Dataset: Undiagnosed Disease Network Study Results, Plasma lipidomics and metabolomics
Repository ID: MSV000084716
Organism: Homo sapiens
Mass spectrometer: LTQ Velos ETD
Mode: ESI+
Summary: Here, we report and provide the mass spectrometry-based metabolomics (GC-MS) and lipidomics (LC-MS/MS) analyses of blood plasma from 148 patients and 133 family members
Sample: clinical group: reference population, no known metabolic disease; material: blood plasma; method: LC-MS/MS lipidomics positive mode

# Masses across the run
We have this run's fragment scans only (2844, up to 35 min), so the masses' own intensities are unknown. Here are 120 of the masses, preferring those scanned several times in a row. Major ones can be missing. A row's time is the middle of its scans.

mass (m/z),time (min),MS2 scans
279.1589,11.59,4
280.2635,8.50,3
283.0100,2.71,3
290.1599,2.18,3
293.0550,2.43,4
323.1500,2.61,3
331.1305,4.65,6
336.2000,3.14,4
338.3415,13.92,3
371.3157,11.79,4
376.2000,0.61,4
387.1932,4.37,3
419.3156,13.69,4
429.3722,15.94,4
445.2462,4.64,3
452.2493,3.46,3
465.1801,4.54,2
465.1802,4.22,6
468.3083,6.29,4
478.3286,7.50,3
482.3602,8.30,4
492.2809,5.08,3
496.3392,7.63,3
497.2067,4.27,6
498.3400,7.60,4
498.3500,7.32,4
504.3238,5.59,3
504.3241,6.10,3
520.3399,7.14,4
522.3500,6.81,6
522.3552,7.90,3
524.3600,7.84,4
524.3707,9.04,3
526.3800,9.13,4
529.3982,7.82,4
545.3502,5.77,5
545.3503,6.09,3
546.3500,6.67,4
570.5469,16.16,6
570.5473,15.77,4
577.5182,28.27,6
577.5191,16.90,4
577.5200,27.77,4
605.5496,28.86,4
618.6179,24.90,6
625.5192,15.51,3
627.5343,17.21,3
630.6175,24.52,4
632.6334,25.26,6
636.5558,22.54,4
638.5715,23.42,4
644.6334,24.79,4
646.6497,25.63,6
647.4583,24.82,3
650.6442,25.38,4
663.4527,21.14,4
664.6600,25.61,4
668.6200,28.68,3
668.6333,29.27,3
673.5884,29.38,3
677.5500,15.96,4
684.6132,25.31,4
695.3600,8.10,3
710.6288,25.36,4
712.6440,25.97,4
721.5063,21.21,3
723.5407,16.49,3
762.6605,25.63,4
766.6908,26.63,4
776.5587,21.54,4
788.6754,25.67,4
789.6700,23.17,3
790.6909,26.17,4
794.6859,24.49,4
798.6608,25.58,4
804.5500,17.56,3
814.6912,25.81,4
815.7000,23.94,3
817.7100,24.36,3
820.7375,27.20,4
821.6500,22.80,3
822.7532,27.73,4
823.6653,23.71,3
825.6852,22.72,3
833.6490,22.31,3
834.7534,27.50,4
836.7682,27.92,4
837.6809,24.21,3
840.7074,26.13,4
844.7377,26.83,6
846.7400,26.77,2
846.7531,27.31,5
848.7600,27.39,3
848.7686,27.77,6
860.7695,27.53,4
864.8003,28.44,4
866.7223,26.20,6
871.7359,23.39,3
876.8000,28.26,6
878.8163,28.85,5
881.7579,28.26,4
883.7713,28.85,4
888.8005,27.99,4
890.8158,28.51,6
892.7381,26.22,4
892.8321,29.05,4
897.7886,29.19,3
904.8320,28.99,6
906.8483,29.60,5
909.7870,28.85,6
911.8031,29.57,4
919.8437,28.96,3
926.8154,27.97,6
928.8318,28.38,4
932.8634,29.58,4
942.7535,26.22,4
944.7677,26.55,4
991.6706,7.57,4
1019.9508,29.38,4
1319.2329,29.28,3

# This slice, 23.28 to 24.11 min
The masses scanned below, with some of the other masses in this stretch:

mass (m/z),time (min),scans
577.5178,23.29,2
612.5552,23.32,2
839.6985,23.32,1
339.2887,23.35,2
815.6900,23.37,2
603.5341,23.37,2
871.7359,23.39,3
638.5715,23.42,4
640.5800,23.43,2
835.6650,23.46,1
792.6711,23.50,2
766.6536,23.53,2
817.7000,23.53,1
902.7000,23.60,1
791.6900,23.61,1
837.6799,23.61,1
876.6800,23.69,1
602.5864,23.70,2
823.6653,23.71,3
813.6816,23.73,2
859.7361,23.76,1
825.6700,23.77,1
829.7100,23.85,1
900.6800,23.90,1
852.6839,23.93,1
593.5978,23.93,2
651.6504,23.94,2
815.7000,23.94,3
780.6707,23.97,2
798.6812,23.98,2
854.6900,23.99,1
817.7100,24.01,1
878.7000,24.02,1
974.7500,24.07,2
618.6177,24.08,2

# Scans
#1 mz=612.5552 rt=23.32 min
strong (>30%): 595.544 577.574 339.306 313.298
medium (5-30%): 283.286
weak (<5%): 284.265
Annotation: The ion is C37H74NO5+. A better scan would help confirm this. Much of the strong signal is not assigned to this ion.

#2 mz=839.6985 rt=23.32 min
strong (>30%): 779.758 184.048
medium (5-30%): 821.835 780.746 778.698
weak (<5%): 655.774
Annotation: The ion is C49H96N2O6P+. A better scan would help confirm this.

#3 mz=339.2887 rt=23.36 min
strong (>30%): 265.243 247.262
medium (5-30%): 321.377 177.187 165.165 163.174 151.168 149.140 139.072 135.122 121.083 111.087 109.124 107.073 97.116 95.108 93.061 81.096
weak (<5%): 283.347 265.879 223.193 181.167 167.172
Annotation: The ion is C21H39O3+. A better scan would help confirm this. Much of the strong signal is not assigned to this ion.

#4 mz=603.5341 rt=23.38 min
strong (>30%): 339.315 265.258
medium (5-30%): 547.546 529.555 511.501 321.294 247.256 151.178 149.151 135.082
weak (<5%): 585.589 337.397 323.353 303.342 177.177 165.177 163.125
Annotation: Ion formula probably C39H71O4+. Much of the strong signal is not assigned to this ion.

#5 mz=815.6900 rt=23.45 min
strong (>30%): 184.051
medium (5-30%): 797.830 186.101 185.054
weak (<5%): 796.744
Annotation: Ion formula probably C47H94N2O6P+. The selected precursor is its M+2 isotope peak.

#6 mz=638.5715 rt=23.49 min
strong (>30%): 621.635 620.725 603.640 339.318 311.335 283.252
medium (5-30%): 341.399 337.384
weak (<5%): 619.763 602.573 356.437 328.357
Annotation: Ion formula probably C39H76NO5+. A better scan would help confirm this. Much of the strong signal is not assigned to this ion.

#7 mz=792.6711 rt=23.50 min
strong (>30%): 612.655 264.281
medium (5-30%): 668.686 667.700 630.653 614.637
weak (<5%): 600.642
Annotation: Likely the lipid HexCer 42:2;O2 (C48H91NO8, [M+H-H2O]+). A better scan would help confirm this. Confidence 0.72.
Peaks:
630.653 = C43H84NO+ (C5H6O6 lost)

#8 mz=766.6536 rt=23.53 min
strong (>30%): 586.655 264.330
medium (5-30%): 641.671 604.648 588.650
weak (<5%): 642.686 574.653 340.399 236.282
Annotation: The ion is C46H88NO7+. A better scan would help confirm this.

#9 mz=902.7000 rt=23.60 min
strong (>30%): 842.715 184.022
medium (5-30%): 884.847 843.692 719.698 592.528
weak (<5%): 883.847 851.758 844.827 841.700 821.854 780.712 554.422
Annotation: Ion formula probably C54H97NO7P+. A better scan would help confirm this.

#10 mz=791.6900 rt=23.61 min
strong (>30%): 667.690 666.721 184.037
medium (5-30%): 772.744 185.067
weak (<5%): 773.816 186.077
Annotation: Tentatively the lipid SM 40:0;O2 (C45H93N2O6P, [M+H]+). The selected precursor is its M+2 isotope peak. Confidence 0.57.

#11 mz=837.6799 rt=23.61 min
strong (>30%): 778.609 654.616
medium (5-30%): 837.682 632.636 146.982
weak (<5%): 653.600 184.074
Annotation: Likely the lipid SM 42:1;O2 (C47H95N2O6P, [M+Na]+). Confidence 0.87.
Peaks:
146.982 = C2H5NaO4P+
632.636 = C42H82NO2+
778.609 = C44H86NNaO6P+ (C3H9N lost)
837.682 = C47H95N2NaO6P+ precursor

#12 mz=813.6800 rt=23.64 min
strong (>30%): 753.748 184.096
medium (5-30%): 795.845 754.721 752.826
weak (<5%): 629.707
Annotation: Ion formula probably C47H94N2O6P+. A better scan would help confirm this. Much of the strong signal is not assigned to this ion.

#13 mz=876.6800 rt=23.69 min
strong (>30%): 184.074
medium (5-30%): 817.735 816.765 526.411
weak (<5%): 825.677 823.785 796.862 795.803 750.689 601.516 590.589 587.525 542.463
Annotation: ether phosphatidylcholine; PC O-44:6; C52H94NO7P; [M+H]+.
Peaks:
184.074 = C5H15NO4P+
590.589 = C39H76NO2+

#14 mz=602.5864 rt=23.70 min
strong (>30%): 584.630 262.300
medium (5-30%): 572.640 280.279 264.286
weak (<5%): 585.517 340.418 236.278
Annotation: The ion is C40H76NO2+. A better scan would help confirm this. Much of the strong signal is not assigned to this ion.

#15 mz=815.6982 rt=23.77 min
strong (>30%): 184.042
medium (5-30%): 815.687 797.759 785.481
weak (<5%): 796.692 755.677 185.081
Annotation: Ion formula probably C47H96N2O6P+. A better scan would help confirm this.

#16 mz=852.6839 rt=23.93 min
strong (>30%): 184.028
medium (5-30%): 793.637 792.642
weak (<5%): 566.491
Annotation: Likely the lipid PC O-42:4 (C50H94NO7P, [M+H]+). A better scan would help confirm this. Confidence 0.74.
Peaks:
184.028 = C8H9O3P+•
792.642 = C48H89O6P+•
793.637 = C47H88NO6P+•

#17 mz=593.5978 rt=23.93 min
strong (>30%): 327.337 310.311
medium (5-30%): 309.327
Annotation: Likely CCCCCCCCCCCCCCCCCC(=O)NCCNC(=O)CCCCCCCCCCCCCCCCC or a close isomer (C38H76N2O2, [M+H]+). Confidence 0.75. Likely class: Fatty Acyls.
Peaks:
309.327 = C20H41N2+
310.311 = C20H40NO+
327.337 = C20H43N2O+

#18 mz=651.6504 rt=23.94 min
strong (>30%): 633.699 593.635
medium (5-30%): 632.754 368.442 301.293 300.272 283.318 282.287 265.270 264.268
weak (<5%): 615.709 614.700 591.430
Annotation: Reads as inorganic or metal-containing ion. A better scan would help confirm this. Confidence 0.78.

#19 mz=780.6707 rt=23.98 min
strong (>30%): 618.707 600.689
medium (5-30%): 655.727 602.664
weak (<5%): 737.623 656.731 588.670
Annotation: The ion is C47H90NO7+. A better scan would help confirm this. Much of the strong signal is not assigned to this ion.

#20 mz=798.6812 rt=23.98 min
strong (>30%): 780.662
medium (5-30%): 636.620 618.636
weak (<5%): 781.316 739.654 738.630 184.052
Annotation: Ion formula probably C47H92NO8+.

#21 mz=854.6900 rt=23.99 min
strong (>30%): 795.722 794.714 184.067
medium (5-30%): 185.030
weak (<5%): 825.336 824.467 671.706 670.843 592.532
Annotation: Ion formula probably C50H95NO7P+. The selected precursor is its M+2 isotope peak.

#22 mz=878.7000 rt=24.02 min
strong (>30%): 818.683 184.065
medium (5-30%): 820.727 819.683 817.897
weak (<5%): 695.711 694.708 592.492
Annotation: Tentatively the lipid PC O-44:5 (C52H96NO7P, [M+H]+). A better scan would help confirm this. Confidence 0.68.
Peaks:
819.683 = C50H94NO5P+•

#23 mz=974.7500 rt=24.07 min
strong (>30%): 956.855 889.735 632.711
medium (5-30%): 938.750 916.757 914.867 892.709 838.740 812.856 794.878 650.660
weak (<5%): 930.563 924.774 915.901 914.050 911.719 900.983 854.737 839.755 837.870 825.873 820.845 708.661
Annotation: Ion formula probably C54H104NO13+. A better scan would help confirm this.

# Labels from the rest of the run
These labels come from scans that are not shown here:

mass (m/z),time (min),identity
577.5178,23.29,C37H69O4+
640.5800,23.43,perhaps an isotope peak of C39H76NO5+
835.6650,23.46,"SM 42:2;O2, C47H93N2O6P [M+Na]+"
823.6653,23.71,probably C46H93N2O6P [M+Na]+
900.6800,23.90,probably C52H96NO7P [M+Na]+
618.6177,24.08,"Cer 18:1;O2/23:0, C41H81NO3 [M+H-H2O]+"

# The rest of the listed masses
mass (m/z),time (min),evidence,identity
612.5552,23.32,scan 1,probably C37H74NO5+ (the spectrum may be mixed)
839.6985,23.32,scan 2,probably C49H96N2O6P+
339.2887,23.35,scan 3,probably C21H39O3+ (the spectrum may be mixed)
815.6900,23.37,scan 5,perhaps an isotope peak of C47H94N2O6P+
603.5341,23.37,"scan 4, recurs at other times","tentatively C39H71O4+ (the spectrum may be mixed) (perhaps background, or a peak's tail)"
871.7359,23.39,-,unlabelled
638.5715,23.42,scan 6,tentatively C39H76NO5+ (the spectrum may be mixed)
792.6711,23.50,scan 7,"likely HexCer 42:2;O2, C48H91NO8 [M+H-H2O]+"
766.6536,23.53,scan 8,probably C46H88NO7+
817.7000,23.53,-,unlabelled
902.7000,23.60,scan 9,tentatively C54H97NO7P+
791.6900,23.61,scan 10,perhaps an isotope peak of C45H94N2O6P+
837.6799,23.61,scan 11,"likely SM 42:1;O2, C47H95N2O6P [M+Na]+"
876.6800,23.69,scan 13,"PC O-44:6, C52H94NO7P [M+H]+"
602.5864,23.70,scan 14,probably C40H76NO2+ (the spectrum may be mixed)
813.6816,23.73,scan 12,tentatively C47H94N2O6P+ (the spectrum may be mixed)
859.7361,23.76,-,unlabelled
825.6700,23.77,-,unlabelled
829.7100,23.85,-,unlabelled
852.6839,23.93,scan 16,"likely PC O-42:4, C50H94NO7P [M+H]+"
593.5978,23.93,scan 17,"likely CCCCCCCCCCCCCCCCCC(=O)NCCNC(=O)CCCCCCCCCCCCCCCCC or an isomer, C38H76N2O2 [M+H]+, usually a lab contaminant"
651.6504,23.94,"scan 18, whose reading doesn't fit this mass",unlabelled
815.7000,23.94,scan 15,tentatively C47H96N2O6P+
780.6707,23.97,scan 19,probably C47H90NO7+ (the spectrum may be mixed)
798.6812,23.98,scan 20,tentatively C47H92NO8+
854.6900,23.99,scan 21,perhaps an isotope peak of C50H95NO7P+
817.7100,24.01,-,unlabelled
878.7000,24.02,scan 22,"tentatively PC O-44:5, C52H96NO7P [M+H]+"
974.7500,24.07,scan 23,tentatively C54H104NO13+